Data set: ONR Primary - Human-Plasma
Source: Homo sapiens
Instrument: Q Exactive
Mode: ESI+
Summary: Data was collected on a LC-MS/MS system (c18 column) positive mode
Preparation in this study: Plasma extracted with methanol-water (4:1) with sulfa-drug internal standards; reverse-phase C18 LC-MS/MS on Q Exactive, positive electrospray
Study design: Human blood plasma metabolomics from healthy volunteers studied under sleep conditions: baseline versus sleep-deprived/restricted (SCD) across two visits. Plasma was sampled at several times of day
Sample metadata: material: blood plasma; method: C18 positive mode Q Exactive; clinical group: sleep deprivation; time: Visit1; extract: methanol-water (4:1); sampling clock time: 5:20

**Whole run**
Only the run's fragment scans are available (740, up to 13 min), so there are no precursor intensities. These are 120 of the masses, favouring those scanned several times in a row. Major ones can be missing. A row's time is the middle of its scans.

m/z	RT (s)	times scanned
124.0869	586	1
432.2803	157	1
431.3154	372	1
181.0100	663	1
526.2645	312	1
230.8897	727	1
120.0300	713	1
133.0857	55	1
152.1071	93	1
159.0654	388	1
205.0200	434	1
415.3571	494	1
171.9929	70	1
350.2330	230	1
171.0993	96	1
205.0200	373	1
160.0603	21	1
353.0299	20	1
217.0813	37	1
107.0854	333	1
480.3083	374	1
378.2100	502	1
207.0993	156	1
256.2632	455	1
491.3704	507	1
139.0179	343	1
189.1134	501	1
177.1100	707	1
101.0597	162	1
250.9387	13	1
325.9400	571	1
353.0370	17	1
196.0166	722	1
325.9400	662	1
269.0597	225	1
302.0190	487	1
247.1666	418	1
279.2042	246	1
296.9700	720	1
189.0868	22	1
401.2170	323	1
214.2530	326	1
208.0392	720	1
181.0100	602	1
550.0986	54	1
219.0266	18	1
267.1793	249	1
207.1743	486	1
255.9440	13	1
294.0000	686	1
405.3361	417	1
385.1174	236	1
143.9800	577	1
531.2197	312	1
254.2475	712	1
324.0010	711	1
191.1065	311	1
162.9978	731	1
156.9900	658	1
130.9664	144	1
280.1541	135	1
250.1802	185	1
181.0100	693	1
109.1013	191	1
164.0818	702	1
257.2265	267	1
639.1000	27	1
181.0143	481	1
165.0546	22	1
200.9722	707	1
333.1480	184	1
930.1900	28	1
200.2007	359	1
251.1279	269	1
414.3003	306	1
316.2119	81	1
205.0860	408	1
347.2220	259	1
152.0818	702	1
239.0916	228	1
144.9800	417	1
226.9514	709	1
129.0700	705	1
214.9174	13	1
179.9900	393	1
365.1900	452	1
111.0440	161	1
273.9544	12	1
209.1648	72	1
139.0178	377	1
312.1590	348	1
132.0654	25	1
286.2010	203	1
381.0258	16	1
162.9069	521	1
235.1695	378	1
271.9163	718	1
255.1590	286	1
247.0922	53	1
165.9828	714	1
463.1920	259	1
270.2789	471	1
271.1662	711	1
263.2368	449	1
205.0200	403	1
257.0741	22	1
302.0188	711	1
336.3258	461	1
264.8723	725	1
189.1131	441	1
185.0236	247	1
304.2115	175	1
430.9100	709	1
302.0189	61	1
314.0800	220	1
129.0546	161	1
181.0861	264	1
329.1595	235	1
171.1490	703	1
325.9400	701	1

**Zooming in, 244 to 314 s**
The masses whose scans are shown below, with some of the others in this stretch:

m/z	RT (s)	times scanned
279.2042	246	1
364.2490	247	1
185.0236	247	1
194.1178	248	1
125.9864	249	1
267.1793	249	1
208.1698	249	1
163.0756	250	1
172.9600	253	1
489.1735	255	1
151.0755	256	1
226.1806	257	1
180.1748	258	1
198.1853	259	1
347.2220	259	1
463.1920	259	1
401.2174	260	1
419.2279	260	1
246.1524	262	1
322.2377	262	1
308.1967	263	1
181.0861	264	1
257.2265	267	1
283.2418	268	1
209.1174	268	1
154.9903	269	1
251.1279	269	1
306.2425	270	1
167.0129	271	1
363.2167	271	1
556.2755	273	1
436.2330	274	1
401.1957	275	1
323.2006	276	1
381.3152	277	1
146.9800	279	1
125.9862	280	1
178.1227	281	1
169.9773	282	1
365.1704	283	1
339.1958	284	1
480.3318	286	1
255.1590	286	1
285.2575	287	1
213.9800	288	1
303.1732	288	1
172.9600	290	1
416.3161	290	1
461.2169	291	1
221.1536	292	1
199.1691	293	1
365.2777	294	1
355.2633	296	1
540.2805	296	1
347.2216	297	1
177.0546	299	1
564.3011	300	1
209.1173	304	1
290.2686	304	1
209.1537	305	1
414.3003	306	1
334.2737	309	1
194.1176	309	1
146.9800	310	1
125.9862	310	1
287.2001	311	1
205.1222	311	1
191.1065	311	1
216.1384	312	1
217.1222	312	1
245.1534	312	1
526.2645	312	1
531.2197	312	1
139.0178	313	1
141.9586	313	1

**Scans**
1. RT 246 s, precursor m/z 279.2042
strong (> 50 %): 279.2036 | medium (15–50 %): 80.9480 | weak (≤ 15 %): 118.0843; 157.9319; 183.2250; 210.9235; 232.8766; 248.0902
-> Best ion formula, uncertain: C14H28N2NaO2+. This ion alone may not settle the call.

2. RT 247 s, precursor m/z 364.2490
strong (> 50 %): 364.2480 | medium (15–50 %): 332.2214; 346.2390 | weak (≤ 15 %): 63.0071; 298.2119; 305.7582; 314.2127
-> Assigned ions: 332.2214 C20H30NO3+, 63.0071 CH3O3+. Likely formula C21H33NO4 ([M+H]+, ion C21H34NO4+).

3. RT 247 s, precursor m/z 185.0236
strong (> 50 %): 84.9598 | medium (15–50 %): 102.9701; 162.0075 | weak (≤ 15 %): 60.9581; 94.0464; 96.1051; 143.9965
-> Reads as calcium adduct ion (CaC5H9N2O3+).

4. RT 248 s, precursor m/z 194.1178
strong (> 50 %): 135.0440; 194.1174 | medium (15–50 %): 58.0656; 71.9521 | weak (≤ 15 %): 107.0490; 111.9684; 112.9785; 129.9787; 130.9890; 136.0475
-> Fragment formulas: 135.0440 C8H7O2+, 107.0490 C7H7O+, 58.0656 C3H8N+. Likely formula C11H16NO2 ([M]+, ion C11H16NO2+).
Chance of each structure for C11H16NO2 [M]+:
- (4-carboxyphenyl)methyl-trimethylazanium, C[N+](C)(C)Cc1ccc(C(=O)O)cc1 0.48
- (3-carboxyphenyl)methyl-trimethylazanium, C[N+](C)(C)Cc1cccc(C(=O)O)c1 0.03
- something else 0.49

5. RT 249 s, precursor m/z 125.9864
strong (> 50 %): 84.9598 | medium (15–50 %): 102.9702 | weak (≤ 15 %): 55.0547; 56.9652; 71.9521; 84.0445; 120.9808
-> Reads as calcium adduct ion (CaC3H4NO2+).

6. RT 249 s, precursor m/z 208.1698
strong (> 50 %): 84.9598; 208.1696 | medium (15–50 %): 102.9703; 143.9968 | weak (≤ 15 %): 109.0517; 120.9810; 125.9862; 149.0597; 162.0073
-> Best ion formula, uncertain: C13H22NO+. A better scan would help confirm this. Some main peaks are unassigned, so the spectrum may be mixed.

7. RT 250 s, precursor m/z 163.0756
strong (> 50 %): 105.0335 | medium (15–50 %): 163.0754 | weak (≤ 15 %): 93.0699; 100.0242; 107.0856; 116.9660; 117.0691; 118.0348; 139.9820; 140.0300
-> Ion formula C10H11O2+; adduct and structure open.
Chance of each structure:
- 3-hydroxypropyl benzoate, O=C(OCCCO)c1ccccc1 as [M+H-H2O]+ 0.05
- Benzoylacetone, CC(=O)CC(=O)c1ccccc1 as [M+H]+ 0.05
- Allyl benzoate, C=CCOC(=O)c1ccccc1 as [M+H]+ 0.04
- something else 0.86

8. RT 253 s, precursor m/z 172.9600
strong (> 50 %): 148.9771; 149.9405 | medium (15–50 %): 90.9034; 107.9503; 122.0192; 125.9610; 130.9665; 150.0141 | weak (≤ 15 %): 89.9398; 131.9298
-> Reads as inorganic or metal-containing ion.

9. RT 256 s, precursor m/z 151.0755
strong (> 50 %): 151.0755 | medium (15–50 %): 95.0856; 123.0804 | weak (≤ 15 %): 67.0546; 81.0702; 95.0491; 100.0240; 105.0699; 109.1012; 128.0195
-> Assigned ions: 123.0804 C8H11O+, 95.0856 C7H11+. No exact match. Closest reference: 4-Methylcatechol, Cc1ccc(O)c(O)c1 ([M+H]+ 125.0597), shifted by +26.0157 (+C2H2). That gives C9H10O2 ([M+H]+). Most simply C2H2 more (two carbons and a double bond), position undetermined. The formula is firmer than the structure.

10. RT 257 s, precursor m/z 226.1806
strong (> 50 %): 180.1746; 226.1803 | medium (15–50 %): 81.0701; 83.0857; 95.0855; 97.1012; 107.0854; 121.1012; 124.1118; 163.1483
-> Fragment formulas: 180.1746 C12H22N+, 163.1483 C12H19+, 107.0854 C8H11+, 95.0855 C7H11+, 83.0857 C6H11+, 81.0701 C6H9+. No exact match. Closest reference: FA 13:1;O2 ([M+H-H2O]+ 227.1642), shifted by -0.9840 (+HN -O). That gives C13H24NO2+. Most simply O replaced by NH (such as acid to amide), position undetermined. The scaffold is a hypothesis.

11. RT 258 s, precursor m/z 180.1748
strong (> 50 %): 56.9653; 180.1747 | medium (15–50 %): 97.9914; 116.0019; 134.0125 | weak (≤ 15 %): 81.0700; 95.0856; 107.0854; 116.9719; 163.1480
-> Ion formula C12H22N+; adduct and structure open. This ion alone may not settle the call. Some main peaks are unassigned, so the spectrum may be mixed.

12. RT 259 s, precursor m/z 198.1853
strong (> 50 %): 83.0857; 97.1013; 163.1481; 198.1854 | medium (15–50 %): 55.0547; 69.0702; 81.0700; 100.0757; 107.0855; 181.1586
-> Fragments: 181.1586 C12H21O+, 163.1481 C12H19+, 107.0855 C8H11+, 97.1013 C7H13+, 83.0857 C6H11+, 81.0700 C6H9+. Ion formula C12H24NO+; adduct and structure open.
Chance of each structure for C12H25NO2 [M+H-H2O]+:
- 3-hydroxydodecanamide, CCCCCCCCCC(O)CC(N)=O 0.07
- CCCCCCC(O)CCCCC(N)=O (in silico) 0.03
- something else 0.90

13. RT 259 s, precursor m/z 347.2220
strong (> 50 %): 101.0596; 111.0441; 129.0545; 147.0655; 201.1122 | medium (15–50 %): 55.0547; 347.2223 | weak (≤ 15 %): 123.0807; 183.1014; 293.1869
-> Fragments: 201.1122 C10H17O4+, 147.0655 C6H11O4+, 129.0545 C6H9O3+, 111.0441 C6H7O2+, 101.0596 C5H9O2+, 55.0547 C4H7+. Ion formula C21H31O4+; adduct and structure open.

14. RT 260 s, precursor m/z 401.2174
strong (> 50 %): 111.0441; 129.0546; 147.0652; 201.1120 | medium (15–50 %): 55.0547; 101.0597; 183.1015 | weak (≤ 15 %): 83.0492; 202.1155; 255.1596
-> Assigned ions: 201.1120 C10H17O4+, 129.0546 C6H9O3+, 111.0441 C6H7O2+. Ion formula C20H33O8+; adduct and structure open. Likely class: Carboxylic acids and derivatives.

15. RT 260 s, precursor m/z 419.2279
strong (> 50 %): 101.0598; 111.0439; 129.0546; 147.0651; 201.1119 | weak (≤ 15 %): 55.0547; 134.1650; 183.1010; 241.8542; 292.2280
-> Fragment formulas: 201.1119 C10H17O4+, 147.0651 C6H11O4+, 129.0546 C6H9O3+, 111.0439 C6H7O2+. Formula C20H34O9, ion [M+H]+. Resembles (AA-BD)2 linear (O(CCCCOC(=O)CCCCC(=O)O)C(=O)CCCCC(=O)OCCCCO) but not peak for peak; possibly an isomer.

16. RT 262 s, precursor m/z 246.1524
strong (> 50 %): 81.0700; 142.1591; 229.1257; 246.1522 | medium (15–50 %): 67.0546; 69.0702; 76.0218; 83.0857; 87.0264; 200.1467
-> Fragments: 229.1257 C12H21O2S+, 200.1467 C11H22NS+, 142.1591 C9H20N+, 87.0264 C4H7S+, 81.0700 C6H9+, 69.0702 C5H9+. Likely 2-octyl-1,3-thiazolidine-4-carboxylic acid, CCCCCCCCC1NC(C(=O)O)CS1 (C12H23NO2S, [M+H]+). Likely class: Carboxylic acids and derivatives.
Chance of each structure for C12H23NO2S [M+H]+:
- 2-octyl-1,3-thiazolidine-4-carboxylic acid, CCCCCCCCC1NC(C(=O)O)CS1 0.70
- something else 0.30

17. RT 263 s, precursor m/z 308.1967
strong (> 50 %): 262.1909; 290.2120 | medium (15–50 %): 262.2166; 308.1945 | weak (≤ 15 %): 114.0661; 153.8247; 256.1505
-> Mass differences fit CH2O2 to 262.1909. Low-mass fragments fit 114.0661 C4H8N3O+.

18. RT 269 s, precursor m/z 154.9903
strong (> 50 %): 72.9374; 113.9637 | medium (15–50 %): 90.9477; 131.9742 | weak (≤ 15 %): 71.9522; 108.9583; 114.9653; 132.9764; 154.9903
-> Reads as inorganic or metal-containing ion.

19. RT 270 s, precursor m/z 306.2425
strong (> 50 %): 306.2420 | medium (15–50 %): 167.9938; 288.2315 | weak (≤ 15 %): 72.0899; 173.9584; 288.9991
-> Ion formula C19H32NO2+; adduct and structure open.

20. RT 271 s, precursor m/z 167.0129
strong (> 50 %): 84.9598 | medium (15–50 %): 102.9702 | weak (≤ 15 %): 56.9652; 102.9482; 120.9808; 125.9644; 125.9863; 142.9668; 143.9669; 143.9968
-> Reads as inorganic or metal-containing ion.

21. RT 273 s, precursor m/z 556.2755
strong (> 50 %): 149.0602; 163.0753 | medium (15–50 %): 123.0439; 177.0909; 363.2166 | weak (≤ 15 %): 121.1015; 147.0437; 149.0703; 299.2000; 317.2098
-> Fragment formulas: 363.2166 C21H31O5+, 317.2098 C20H29O3+, 177.0909 C11H13O2+, 163.0753 C10H11O2+, 149.0602 C9H9O2+, 123.0439 C7H7O2+. Likely formula C27H38O11 ([M+NH4]+, ion C27H42NO11+).

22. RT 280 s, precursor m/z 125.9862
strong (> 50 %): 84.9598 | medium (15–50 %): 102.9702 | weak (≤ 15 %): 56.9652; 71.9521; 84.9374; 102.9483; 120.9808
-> Reads as calcium adduct ion (CaC3H4NO2+).

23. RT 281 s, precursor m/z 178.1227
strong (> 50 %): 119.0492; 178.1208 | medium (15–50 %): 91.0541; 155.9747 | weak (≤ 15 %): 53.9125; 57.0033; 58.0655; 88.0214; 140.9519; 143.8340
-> Mass differences fit C3H9N to 119.0492. Low-mass fragments fit 91.0541 C7H7+, 58.0655 C3H8N+. Often a marker: 91.0541 (benzyl or tropylium); isomers are possible.

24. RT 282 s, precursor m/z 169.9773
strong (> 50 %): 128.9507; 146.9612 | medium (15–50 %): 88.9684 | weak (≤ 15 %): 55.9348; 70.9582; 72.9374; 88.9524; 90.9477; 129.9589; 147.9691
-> Reads as inorganic or metal-containing ion.

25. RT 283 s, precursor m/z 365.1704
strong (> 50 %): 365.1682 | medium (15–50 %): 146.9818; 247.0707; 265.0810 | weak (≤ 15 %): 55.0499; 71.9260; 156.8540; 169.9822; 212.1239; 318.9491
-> Likely formula C14H31O7P ([M+Na]+, ion C14H31NaO7P+). A better scan would help confirm this.
Chance of each structure for C14H31O7P [M+Na]+:
- bis(2-butoxyethyl) 2-hydroxyethyl phosphate, CCCCOCCOP(=O)(OCCO)OCCOCCCC 0.33
- something else 0.67

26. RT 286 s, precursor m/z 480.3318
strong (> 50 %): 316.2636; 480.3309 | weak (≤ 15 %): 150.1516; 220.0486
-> Best ion formula, uncertain: C27H46NO6+.

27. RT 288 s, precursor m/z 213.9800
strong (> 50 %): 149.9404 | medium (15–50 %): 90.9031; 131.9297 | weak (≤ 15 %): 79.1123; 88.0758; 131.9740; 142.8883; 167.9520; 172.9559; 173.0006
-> Reads as inorganic or metal-containing ion.

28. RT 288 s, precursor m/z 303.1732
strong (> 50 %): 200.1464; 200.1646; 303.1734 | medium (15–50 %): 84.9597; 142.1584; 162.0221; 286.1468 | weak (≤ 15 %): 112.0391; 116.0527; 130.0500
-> Fragments: 286.1468 C14H24NO3S+, 200.1646 C11H22NO2+, 200.1464 C11H22NS+, 142.1584 C9H20N+. Likely 2-[(2-octyl-1,3-thiazolidine-4-carbonyl)amino]acetic acid, CCCCCCCCC1NC(C(=O)NCC(=O)O)CS1 or a close isomer (C14H26N2O3S, [M+H]+). Likely class: Carboxylic acids and derivatives.

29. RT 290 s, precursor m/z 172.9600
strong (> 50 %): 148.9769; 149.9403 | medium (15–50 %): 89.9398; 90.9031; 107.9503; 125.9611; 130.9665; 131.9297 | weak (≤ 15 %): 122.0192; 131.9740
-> Reads as inorganic or metal-containing ion.

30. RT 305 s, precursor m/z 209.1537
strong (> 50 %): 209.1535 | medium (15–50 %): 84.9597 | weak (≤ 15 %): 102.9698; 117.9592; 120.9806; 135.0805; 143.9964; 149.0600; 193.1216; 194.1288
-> Best ion formula, uncertain: C13H21O2+. A better scan would help confirm this.

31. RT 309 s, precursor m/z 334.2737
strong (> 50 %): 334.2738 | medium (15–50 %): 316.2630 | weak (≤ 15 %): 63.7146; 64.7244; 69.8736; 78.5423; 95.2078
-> Ion formula C21H36NO2+; adduct and structure open. A better scan would help confirm this.

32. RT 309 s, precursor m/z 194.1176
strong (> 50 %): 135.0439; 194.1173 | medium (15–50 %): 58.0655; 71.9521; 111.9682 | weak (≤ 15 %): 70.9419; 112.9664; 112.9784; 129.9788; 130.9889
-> Fragments: 135.0439 C8H7O2+, 58.0655 C3H8N+. Likely formula C11H16NO2 ([M]+, ion C11H16NO2+).
Chance of each structure for C11H16NO2 [M]+:
- (4-carboxyphenyl)methyl-trimethylazanium, C[N+](C)(C)Cc1ccc(C(=O)O)cc1 0.48
- (3-carboxyphenyl)methyl-trimethylazanium, C[N+](C)(C)Cc1cccc(C(=O)O)c1 0.03
- something else 0.49

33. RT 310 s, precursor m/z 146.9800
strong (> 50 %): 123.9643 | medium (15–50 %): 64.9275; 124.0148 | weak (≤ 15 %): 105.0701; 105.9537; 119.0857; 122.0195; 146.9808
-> Reads as inorganic or metal-containing ion. A better scan would help confirm this.

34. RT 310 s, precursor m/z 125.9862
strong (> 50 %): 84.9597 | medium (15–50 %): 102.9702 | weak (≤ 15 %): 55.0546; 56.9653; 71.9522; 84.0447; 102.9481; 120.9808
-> Reads as calcium adduct ion (CaC3H4NO2+).

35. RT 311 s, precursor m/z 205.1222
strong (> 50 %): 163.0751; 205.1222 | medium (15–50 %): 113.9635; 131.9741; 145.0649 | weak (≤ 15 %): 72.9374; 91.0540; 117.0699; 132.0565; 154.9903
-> Fragment formulas: 163.0751 C10H11O2+, 145.0649 C10H9O+, 117.0699 C9H9+. Best ion formula, uncertain: C13H17O2+.

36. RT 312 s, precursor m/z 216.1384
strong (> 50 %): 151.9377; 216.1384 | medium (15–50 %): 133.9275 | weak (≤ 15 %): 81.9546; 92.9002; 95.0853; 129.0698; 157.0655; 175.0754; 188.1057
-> Reads as inorganic or metal-containing ion. A better scan would help confirm this.

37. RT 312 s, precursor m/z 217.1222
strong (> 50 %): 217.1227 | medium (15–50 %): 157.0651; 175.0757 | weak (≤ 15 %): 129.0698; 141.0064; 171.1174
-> Fragments: 175.0757 C11H11O2+, 171.1174 C13H15+, 157.0651 C11H9O+, 129.0698 C10H9+. Likely formula C14H16O2 ([M+H]+, ion C14H17O2+).

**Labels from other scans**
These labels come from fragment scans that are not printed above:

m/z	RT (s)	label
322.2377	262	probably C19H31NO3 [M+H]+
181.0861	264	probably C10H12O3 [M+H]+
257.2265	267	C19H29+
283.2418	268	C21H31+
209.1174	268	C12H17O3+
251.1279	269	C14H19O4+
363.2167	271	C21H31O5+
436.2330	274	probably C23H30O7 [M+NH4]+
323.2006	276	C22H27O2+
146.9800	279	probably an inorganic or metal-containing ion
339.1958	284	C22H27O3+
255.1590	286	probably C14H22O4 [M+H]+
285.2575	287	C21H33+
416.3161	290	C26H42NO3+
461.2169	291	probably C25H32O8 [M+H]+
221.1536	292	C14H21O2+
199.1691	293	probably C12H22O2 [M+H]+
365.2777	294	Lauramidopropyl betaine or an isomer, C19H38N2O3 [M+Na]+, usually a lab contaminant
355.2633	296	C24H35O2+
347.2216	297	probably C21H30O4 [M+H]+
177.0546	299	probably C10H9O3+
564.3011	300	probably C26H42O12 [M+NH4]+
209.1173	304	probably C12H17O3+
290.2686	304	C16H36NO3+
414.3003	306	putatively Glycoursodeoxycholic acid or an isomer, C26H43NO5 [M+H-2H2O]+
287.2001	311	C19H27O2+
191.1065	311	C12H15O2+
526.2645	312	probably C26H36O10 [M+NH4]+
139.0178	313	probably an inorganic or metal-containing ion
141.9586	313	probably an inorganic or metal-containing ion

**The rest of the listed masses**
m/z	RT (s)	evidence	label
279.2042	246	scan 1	tentatively C14H28N2NaO2+
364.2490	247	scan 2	probably C21H33NO4 [M+H]+
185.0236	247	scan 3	probably a calcium adduct ion
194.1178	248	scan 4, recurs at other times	probably C11H16NO2 [M]+ (perhaps background, or a peak's tail)
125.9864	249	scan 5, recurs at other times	probably a calcium adduct ion (perhaps background, or a peak's tail)
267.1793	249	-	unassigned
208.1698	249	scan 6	tentatively C13H22NO+ (the spectrum may be mixed)
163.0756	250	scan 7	C10H11O2+
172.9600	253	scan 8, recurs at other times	probably an inorganic or metal-containing ion (perhaps background, or a peak's tail)
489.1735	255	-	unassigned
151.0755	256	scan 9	probably C9H10O2 [M+H]+
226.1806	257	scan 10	C13H24NO2+
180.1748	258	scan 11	probably C12H22N+ (the spectrum may be mixed)
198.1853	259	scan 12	C12H24NO+
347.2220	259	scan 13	C21H31O4+
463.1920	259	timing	probably [M+2Na-H]+ of the molecule that gives 419.2279 (tentatively (AA-BD)2 linear or an isomer), usually a lab contaminant
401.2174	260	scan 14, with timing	probably [M+H-H2O]+ of the molecule that gives 419.2279 (tentatively (AA-BD)2 linear or an isomer), usually a lab contaminant
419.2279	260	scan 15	tentatively (AA-BD)2 linear or an isomer, C20H34O9 [M+H]+, usually a lab contaminant
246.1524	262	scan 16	likely 2-octyl-1,3-thiazolidine-4-carboxylic acid, C12H23NO2S [M+H]+
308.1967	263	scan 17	unassigned
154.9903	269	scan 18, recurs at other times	probably an inorganic or metal-containing ion (perhaps background, or a peak's tail)
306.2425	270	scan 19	probably C19H32NO2+
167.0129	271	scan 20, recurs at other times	probably an inorganic or metal-containing ion (perhaps background, or a peak's tail)
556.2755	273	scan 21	probably C27H38O11 [M+NH4]+
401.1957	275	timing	probably [M+H-H2O]+ of the molecule that gives 436.2330 (C23H30O7)
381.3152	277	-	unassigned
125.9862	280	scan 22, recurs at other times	probably a calcium adduct ion (perhaps background, or a peak's tail)
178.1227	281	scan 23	unassigned
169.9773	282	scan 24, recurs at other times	probably an inorganic or metal-containing ion (perhaps background, or a peak's tail)
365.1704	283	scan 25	probably C14H31O7P [M+Na]+
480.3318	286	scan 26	tentatively C27H46NO6+
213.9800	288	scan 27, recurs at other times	probably an inorganic or metal-containing ion (perhaps background, or a peak's tail)
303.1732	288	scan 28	likely 2-[(2-octyl-1,3-thiazolidine-4-carbonyl)amino]acetic acid or an isomer, C14H26N2O3S [M+H]+
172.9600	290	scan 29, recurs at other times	probably an inorganic or metal-containing ion (perhaps background, or a peak's tail)
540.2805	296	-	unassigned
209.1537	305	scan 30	tentatively C13H21O2+
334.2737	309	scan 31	probably C21H36NO2+
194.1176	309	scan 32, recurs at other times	probably C11H16NO2 [M]+ (perhaps background, or a peak's tail)
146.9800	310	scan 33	probably an inorganic or metal-containing ion
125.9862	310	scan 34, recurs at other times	probably a calcium adduct ion (perhaps background, or a peak's tail)
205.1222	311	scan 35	tentatively C13H17O2+
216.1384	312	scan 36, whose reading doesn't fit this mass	unassigned
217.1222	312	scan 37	probably C14H16O2 [M+H]+
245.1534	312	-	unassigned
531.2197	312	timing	probably [M+Na]+ of the molecule that gives 526.2645 (C26H36O10)

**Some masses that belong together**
- At 260 s, 3 masses probably come from one molecule, tentatively (AA-BD)2 linear or an isomer (C20H34O9), usually a lab contaminant: 419.2279 [M+H]+, 401.2174 [M+H-H2O]+ and 463.1920 [M+2Na-H]+.
- At 274 s, 2 masses probably come from one molecule, C23H30O7: 436.2330 [M+NH4]+ and 401.1957 [M+H-H2O]+.
- At 312 s, 2 masses probably come from one molecule, C26H36O10: 526.2645 [M+NH4]+ and 531.2197 [M+Na]+.